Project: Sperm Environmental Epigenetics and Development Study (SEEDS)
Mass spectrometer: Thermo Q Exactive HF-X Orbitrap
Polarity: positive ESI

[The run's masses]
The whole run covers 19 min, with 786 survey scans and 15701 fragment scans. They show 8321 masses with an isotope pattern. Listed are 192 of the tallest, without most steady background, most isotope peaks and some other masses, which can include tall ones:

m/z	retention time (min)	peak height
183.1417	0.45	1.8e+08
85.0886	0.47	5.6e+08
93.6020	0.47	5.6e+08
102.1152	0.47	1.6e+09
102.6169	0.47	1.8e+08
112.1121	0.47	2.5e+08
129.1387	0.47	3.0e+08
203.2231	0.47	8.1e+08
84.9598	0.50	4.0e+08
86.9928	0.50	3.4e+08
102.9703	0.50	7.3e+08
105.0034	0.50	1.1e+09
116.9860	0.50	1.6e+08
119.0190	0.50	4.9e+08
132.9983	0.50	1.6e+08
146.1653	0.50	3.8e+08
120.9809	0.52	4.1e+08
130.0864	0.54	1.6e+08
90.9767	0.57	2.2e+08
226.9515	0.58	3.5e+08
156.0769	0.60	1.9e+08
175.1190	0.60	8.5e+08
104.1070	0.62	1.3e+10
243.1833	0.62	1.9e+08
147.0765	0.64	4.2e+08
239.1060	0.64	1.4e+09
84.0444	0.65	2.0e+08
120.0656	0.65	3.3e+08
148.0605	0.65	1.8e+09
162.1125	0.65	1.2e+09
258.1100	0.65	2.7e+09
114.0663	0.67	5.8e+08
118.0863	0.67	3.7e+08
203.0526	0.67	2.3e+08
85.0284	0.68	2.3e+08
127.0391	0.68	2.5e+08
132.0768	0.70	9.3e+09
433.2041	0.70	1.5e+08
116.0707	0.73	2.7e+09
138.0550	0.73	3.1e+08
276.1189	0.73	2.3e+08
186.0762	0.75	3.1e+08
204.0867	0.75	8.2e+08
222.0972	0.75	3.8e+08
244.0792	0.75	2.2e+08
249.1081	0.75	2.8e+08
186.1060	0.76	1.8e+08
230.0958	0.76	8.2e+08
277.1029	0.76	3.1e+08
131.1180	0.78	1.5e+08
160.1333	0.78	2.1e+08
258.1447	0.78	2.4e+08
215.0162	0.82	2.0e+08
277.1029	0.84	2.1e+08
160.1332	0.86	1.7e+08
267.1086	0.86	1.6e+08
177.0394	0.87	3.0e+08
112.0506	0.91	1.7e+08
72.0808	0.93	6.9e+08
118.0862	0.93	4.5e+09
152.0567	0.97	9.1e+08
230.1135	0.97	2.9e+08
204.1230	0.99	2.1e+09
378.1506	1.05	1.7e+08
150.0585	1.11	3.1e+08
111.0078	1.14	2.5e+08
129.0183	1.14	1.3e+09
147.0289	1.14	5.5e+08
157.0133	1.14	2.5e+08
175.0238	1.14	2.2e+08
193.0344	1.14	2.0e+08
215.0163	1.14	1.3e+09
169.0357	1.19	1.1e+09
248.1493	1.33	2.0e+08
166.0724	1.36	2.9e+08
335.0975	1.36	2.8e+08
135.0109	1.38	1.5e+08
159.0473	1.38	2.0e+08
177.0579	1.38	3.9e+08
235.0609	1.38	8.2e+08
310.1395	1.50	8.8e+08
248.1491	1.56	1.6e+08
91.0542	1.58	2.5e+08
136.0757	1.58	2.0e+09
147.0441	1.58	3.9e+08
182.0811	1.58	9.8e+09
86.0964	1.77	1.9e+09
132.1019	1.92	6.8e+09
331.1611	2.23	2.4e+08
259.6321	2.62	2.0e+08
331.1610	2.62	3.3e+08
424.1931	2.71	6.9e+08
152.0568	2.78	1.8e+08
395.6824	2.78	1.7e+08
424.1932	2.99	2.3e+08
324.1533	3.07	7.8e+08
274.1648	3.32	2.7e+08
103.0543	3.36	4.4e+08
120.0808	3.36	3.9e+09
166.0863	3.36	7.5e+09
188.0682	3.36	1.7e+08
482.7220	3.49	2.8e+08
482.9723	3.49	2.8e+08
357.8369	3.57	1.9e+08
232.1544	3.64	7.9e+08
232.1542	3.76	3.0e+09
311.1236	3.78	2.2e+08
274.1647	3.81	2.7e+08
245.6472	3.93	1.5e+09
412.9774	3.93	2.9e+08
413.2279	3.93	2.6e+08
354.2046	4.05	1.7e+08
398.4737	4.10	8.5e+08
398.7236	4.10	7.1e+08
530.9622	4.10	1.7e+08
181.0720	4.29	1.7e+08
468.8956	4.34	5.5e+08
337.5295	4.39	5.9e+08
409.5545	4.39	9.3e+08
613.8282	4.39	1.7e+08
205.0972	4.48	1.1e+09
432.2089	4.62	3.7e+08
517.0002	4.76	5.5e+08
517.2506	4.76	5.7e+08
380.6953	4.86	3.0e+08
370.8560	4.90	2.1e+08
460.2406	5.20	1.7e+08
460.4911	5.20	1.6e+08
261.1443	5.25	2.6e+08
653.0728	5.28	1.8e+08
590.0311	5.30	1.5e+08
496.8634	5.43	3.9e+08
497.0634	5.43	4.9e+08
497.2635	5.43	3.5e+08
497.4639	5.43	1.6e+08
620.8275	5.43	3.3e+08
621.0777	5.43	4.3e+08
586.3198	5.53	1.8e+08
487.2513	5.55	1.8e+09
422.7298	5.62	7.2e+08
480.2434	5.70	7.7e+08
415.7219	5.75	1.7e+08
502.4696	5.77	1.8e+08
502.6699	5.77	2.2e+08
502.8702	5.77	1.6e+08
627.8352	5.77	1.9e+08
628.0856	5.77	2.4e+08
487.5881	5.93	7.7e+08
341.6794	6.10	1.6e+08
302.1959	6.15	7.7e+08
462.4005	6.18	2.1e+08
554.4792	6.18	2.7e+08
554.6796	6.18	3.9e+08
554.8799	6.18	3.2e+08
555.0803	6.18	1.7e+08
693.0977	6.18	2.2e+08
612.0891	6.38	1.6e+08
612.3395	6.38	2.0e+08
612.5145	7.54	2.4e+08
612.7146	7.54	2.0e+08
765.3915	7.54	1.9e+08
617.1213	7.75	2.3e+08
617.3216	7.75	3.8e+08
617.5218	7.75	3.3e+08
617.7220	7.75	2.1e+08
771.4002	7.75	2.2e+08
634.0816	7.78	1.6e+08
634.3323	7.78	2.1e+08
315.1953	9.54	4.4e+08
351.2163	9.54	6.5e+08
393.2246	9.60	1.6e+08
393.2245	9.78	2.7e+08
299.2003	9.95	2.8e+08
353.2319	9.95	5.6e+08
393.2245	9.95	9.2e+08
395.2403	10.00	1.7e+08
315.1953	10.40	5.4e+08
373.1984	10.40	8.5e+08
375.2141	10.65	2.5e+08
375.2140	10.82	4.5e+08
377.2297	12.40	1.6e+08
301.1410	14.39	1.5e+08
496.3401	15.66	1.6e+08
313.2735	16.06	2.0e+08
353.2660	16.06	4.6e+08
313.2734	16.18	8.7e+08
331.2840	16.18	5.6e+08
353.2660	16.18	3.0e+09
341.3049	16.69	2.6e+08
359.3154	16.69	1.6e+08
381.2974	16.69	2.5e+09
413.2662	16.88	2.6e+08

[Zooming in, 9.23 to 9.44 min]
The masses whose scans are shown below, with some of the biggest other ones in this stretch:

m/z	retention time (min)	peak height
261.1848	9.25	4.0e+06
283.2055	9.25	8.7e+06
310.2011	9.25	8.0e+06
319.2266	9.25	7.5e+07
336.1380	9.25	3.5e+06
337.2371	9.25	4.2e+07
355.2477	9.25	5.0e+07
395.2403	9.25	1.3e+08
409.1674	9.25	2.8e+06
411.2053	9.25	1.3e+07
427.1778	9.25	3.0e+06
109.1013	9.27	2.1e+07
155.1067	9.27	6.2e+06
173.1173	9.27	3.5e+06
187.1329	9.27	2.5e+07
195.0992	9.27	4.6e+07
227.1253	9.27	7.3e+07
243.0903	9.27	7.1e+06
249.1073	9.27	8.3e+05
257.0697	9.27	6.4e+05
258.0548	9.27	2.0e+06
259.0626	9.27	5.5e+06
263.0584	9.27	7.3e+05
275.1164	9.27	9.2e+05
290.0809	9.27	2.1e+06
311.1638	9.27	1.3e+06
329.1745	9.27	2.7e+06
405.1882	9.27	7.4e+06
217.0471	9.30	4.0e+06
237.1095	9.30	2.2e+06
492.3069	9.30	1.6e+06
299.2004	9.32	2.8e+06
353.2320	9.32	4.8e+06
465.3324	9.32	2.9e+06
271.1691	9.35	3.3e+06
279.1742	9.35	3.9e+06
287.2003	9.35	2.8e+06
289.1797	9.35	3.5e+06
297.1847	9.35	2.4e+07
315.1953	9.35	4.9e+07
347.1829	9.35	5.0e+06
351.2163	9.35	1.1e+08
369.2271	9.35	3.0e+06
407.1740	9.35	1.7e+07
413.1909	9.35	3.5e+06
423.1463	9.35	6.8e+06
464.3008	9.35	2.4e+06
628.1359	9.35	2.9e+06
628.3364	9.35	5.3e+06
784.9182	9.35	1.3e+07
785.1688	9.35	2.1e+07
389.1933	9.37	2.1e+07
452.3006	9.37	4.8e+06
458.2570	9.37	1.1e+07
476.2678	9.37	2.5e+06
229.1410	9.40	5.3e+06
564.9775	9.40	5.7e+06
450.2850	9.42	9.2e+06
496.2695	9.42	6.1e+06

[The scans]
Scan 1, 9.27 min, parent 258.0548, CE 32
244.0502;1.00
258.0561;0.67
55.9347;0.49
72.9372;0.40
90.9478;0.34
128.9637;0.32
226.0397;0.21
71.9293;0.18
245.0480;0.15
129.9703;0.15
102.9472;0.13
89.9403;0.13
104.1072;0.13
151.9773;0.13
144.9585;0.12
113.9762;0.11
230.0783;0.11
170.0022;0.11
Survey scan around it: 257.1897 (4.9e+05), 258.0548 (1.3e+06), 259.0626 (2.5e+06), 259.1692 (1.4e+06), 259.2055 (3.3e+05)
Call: Reads as inorganic or metal-containing ion.

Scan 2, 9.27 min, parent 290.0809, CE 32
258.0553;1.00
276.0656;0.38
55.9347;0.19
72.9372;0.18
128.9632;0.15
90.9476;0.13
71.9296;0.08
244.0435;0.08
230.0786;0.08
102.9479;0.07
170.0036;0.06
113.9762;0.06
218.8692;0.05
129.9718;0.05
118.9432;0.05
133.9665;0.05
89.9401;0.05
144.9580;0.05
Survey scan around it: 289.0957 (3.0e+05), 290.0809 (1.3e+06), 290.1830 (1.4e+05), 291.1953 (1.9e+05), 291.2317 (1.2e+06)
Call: Likely iron adduct ion: FeC11H22O5+.

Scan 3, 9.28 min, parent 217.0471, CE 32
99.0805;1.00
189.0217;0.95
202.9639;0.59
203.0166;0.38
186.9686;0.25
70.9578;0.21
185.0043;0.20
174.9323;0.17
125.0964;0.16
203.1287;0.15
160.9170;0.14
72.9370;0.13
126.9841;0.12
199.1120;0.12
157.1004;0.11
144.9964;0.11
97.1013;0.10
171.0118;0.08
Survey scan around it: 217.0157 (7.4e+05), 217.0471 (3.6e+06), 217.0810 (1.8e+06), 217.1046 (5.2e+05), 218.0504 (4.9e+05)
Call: Ion formula probably C10H10NaO4+. This ion alone may not settle the call. The spectrum may be mixed.

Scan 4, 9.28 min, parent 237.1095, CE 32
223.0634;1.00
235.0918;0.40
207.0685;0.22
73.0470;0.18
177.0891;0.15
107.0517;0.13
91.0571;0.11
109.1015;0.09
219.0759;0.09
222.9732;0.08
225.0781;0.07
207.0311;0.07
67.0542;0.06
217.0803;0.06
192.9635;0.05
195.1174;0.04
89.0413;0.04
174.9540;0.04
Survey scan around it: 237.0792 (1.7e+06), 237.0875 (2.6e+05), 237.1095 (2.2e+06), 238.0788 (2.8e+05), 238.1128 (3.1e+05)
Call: Reads as siloxane background ion.

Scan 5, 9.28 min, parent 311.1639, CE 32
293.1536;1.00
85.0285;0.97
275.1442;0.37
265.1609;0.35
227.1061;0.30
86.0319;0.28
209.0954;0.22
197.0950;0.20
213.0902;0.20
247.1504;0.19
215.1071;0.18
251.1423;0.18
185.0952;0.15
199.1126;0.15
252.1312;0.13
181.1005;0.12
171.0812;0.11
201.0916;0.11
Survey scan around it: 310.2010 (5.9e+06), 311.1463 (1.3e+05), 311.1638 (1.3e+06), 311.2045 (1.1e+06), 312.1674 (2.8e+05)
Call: Formula candidates: C20H23O3+ 0.97. If C20H23O3+: assigned product ions: 293.1536 C20H21O2+, 275.1442 C20H19O+, 251.1423 C18H19O+, 227.1061 C15H15O2+, 215.1071 C14H15O2+, 213.0902 C14H13O2+, 209.0954 C15H13O+, 201.0916 C13H13O2+, 199.1126 C14H15O+, 181.1005 C14H13+, 171.0812 C12H11O+, 85.0285 C4H5O2+. Losses from the precursor: H2O to 293.1536. The spectrum may be mixed.

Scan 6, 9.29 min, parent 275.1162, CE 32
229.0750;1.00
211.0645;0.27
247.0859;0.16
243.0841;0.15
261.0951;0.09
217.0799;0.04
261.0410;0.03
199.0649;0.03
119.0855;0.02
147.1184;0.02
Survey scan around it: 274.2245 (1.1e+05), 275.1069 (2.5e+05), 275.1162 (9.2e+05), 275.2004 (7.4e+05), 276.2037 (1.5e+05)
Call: Reads as metal adduct ion. The spectrum may be mixed.

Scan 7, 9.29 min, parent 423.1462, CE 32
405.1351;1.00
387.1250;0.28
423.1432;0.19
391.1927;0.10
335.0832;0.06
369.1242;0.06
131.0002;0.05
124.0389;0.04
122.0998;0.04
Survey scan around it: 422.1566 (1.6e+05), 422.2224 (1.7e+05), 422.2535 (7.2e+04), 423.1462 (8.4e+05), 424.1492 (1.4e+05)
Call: Losses from the precursor: H2O to 405.1351, 2 H2O to 387.1250.

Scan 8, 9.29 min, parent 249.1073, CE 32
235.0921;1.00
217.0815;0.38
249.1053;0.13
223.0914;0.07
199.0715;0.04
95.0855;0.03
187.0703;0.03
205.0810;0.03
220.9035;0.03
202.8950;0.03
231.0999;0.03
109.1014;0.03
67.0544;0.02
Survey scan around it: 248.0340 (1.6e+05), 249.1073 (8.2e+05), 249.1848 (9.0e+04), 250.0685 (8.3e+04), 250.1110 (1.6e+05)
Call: Ion formula probably C8H14N6NaO2+. This ion alone may not settle the call.
Peak formulas, by exact mass: 217.0815 C7H10N6NaO+ | 223.0914 C6H12N6NaO2+ | 235.0921 C7H12N6NaO2+ | 249.1053 precursor

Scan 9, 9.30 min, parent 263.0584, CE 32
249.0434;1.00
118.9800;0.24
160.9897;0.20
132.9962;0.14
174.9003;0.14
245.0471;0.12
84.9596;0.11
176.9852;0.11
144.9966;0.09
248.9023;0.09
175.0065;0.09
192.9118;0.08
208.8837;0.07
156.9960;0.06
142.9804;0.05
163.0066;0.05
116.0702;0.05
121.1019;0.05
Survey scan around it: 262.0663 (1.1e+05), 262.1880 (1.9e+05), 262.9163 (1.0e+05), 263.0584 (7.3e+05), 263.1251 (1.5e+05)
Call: Formula candidates: C10H15O6S+ 0.43. Losses from the precursor: H2O to 245.0471.

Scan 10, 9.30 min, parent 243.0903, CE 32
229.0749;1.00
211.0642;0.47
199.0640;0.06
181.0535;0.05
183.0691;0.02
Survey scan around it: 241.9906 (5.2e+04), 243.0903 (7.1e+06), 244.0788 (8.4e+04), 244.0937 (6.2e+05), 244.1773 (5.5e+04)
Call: Reads as metal adduct ion.

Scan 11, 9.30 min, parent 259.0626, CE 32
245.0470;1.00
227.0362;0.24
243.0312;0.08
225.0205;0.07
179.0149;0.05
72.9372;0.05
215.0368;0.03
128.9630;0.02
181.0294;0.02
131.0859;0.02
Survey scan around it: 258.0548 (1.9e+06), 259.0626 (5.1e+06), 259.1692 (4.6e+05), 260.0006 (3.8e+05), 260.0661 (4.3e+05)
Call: Formula candidates: C10H12N4NaOS+ 0.10. Losses from the precursor: CH4O to 227.0362.

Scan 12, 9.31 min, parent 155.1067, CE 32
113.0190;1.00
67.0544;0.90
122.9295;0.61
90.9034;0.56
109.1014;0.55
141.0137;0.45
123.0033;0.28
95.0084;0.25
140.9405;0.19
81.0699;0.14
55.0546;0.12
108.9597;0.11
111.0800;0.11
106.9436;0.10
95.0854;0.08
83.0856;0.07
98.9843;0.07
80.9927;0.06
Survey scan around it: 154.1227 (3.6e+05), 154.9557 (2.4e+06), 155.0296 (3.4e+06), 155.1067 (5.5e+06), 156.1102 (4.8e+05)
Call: Composition C9H15O2+; not identified further. This scan alone may not settle the call. Much of the strong signal is not assigned to this ion. The spectrum may be mixed.

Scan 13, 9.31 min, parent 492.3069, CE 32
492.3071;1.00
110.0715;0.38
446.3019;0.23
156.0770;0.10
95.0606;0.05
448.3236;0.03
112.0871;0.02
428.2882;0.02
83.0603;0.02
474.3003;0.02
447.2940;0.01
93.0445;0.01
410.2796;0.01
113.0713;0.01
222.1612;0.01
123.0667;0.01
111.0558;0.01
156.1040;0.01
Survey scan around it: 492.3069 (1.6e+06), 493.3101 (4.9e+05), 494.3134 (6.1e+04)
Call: Likely formula C26H41N3O6 ([M+H]+, ion C26H42N3O6+). Likely class: Carboxylic acids and derivatives.
Peak formulas, by exact mass: 83.0603 C4H7N2+ | 95.0606 C5H7N2+ | 110.0715 C5H8N3+ | 112.0871 C5H10N3+ | 156.0770 C6H10N3O2+ | 446.3019 C25H40N3O4+ | 492.3071 precursor
Ranked candidates for C26H41N3O6 [M+H]+: CCCCCC(O)C=CC1C(O)CC(=O)C1CCCCCCC(=O)NC(Cc1cnc[nH]1)C(=O)O (in silico), p=13% | CCCCCC(O)C=CC1C2CC(OO2)C1CCCCCCC(=O)NC(Cc1cnc[nH]1)C(=O)O (in silico), p=3% | other, p=84%

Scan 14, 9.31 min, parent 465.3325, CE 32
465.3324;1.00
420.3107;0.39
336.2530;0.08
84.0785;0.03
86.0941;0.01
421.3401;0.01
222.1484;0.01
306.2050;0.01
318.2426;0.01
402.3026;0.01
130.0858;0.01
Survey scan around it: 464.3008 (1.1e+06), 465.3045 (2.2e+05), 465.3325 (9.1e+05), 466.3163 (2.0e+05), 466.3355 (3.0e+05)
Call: Ion formula probably C26H45N2O5+.
Peak formulas, by exact mass: 336.2530 C20H34NO3+ | 420.3107 C25H42NO4+ | 465.3324 precursor

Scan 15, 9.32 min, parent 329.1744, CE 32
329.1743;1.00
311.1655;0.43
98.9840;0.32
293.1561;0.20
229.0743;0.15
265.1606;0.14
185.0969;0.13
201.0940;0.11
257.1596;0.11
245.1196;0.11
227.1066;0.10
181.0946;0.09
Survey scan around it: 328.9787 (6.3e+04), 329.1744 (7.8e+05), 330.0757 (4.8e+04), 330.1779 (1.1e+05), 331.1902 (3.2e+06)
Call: Ion formula probably C20H25O4+.

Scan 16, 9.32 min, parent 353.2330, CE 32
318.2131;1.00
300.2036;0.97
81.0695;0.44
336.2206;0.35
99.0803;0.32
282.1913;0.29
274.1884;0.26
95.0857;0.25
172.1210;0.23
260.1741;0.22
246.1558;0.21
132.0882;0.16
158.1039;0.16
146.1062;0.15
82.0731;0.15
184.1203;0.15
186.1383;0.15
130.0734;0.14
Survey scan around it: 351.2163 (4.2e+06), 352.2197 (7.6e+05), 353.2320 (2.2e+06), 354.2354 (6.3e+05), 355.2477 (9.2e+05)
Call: Composition C20H33O5+; not identified further. This scan alone may not settle the call. Much of the strong signal is not assigned to this ion.

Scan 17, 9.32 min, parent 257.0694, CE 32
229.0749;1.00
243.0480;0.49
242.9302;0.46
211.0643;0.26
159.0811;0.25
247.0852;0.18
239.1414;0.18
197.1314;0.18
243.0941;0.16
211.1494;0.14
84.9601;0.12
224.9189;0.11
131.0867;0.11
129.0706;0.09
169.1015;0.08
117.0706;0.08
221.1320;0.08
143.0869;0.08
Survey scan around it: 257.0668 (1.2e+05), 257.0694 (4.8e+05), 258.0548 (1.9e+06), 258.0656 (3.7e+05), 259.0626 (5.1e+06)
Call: Losses from the precursor: CO to 229.0749. By mass alone: 117.0706 C9H9+. The spectrum may be mixed.

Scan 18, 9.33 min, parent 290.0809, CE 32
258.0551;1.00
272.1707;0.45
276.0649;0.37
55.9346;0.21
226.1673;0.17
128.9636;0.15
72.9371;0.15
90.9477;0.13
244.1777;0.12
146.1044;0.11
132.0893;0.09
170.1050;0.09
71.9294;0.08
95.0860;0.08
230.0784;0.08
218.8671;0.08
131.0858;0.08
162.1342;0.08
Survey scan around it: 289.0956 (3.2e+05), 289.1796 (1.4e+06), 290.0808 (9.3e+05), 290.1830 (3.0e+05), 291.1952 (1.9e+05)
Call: Likely iron adduct ion: FeC11H22O5+.

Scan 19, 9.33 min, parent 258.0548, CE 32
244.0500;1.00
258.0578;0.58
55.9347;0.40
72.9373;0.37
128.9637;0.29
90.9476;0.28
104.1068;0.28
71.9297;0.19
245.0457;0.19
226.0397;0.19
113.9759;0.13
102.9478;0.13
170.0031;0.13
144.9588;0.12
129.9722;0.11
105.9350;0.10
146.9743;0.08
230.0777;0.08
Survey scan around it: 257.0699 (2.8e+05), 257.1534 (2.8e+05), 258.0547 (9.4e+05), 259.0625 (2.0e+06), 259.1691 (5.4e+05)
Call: Reads as inorganic or metal-containing ion.

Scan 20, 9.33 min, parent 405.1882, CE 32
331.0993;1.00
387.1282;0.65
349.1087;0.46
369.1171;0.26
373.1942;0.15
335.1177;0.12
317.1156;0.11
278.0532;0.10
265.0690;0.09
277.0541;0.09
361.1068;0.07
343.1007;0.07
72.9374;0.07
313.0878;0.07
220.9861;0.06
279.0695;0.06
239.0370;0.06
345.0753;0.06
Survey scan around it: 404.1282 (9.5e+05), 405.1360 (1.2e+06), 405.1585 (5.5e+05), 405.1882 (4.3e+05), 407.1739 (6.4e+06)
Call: Ion formula probably C20H30NaO7+. This scan alone may not settle the call. Much of the strong signal is not assigned to this ion. The spectrum may be mixed.

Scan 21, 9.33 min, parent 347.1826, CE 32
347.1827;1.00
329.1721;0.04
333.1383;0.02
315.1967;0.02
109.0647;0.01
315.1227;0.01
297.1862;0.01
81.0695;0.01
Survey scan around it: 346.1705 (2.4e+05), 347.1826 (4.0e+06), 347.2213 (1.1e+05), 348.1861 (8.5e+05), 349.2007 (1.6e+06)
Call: Ion formula probably C18H28NaO5+. This scan alone may not settle the call.

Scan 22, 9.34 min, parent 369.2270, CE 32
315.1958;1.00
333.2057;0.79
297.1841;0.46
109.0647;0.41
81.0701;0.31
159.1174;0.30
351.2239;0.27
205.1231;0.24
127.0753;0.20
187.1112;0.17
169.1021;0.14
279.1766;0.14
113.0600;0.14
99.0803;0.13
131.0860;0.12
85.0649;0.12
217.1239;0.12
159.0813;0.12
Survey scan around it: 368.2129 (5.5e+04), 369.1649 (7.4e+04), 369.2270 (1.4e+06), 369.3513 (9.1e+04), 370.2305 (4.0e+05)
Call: Likely formula C20H32O6 ([M+H]+, ion C20H33O6+).
Peak formulas, by exact mass: 81.0701 C6H9+ | 85.0649 C5H9O+ | 99.0803 C6H11O+ | 109.0647 C7H9O+ | 113.0600 C6H9O2+ | 127.0753 C7H11O2+ | 131.0860 C10H11+ | 159.0813 C11H11O+ | 159.1174 C12H15+ | 169.1021 C13H13+ | 187.1112 C13H15O+ | 205.1231 C13H17O2+ | 297.1841 C20H25O2+ | 315.1958 C20H27O3+ | 333.2057 C20H29O4+

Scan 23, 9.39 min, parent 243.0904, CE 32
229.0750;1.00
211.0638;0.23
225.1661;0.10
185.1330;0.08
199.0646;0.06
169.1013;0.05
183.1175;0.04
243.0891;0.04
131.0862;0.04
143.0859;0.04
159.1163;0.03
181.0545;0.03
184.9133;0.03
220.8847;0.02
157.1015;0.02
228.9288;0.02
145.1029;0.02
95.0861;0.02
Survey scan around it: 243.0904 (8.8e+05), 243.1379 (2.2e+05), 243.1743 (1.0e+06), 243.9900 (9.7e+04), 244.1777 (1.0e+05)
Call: Reads as metal adduct ion. This scan alone may not settle the call. The spectrum may be mixed.

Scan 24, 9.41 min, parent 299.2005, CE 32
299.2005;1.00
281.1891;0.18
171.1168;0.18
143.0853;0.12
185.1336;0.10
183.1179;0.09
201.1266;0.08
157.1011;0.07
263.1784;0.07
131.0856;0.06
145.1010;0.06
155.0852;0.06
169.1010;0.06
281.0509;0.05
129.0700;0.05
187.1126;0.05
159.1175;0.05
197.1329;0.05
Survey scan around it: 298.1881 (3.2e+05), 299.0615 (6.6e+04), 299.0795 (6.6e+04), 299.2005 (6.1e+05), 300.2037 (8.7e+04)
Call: Composition C20H27O2+; not identified further.
Peak formulas, by exact mass: 129.0700 C10H9+ | 131.0856 C10H11+ | 143.0853 C11H11+ | 145.1010 C11H13+ | 155.0852 C12H11+ | 157.1011 C12H13+ | 159.1175 C12H15+ | 169.1010 C13H13+ | 171.1168 C13H15+ | 183.1179 C14H15+ | 185.1336 C14H17+ | 187.1126 C13H15O+ | 197.1329 C15H17+ | 201.1266 C14H17O+ | 299.2005 precursor
Ranked candidates for C20H30O4 [M+H-2H2O]+: Prostaglandin J2, CCCCCC(O)C=CC1C(=O)C=CC1CC=CCCCC(=O)O, p=12% | other, p=88%

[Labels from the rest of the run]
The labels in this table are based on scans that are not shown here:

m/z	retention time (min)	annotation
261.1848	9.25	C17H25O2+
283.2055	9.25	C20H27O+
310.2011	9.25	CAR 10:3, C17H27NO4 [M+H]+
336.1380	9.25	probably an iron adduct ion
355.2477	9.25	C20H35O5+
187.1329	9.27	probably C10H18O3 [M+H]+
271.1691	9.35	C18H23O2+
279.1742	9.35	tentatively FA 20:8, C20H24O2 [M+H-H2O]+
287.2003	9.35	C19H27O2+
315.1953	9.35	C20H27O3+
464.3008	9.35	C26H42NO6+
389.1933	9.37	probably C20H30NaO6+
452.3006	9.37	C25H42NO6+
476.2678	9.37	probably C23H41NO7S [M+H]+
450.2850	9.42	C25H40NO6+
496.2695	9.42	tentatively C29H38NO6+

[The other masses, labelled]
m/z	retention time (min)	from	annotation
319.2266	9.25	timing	probably [M+H-2H2O]+ of the molecule that gives 355.2477 (C20H34O5)
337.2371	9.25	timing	probably [M+H-H2O]+ of the molecule that gives 355.2477 (C20H34O5)
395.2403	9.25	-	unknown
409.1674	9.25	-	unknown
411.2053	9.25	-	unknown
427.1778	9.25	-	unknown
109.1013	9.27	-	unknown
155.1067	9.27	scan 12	probably C9H15O2+ (the spectrum may be mixed)
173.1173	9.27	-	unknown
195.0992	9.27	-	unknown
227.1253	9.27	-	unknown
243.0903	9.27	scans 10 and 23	probably a metal adduct ion
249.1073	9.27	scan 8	tentatively C8H14N6NaO2+
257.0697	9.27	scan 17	unknown
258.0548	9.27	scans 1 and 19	probably an inorganic or metal-containing ion
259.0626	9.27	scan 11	unknown
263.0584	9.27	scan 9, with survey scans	probably an isotope peak of 261.0630
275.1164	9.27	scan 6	probably a metal adduct ion
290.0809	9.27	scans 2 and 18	probably an iron adduct ion
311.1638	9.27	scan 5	unknown
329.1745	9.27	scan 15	tentatively C20H25O4+
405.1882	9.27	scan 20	tentatively C20H30NaO7+ (the spectrum may be mixed)
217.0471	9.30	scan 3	tentatively C10H10NaO4+ (the spectrum may be mixed)
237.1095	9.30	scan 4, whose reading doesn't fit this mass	unknown
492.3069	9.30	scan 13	probably C26H41N3O6 [M+H]+
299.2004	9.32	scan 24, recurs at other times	C20H27O2+ (perhaps background, or a peak's tail)
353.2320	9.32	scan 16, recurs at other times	probably C20H33O5+ (the spectrum may be mixed) (perhaps background, or a peak's tail)
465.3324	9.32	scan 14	tentatively C26H45N2O5+
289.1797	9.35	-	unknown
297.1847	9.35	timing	probably [M+H]+ of the molecule that gives 279.1742 (tentatively FA 20:8)
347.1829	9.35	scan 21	tentatively C18H28NaO5+
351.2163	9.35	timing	probably [M+H-H2O]+ of the molecule that gives 369.2271 (C20H32O6)
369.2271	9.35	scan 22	probably C20H32O6 [M+H]+
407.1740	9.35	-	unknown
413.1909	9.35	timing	probably [M+2Na-H]+ of the molecule that gives 369.2271 (C20H32O6)
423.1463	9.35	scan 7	unknown
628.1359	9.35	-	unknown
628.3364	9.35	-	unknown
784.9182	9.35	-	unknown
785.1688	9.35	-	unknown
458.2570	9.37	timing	probably [M+H-H2O]+ of the molecule that gives 476.2678 (C23H41NO7S)
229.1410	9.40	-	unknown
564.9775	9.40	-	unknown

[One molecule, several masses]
- At 9.25 min, 3 masses probably come from one molecule, C20H34O5: 355.2477 [M+H]+, 337.2371 [M+H-H2O]+ and 319.2266 [M+H-2H2O]+.
- At 9.35 min, 2 masses probably come from one molecule, tentatively FA 20:8 (C20H24O2): 279.1742 [M+H-H2O]+ and 297.1847 [M+H]+.
- At 9.35 min, 3 masses probably come from one molecule, C20H32O6: 369.2271 [M+H]+, 351.2163 [M+H-H2O]+ and 413.1909 [M+2Na-H]+.
- At 9.37 min, 2 masses probably come from one molecule, C23H41NO7S: 476.2678 [M+H]+ and 458.2570 [M+H-H2O]+.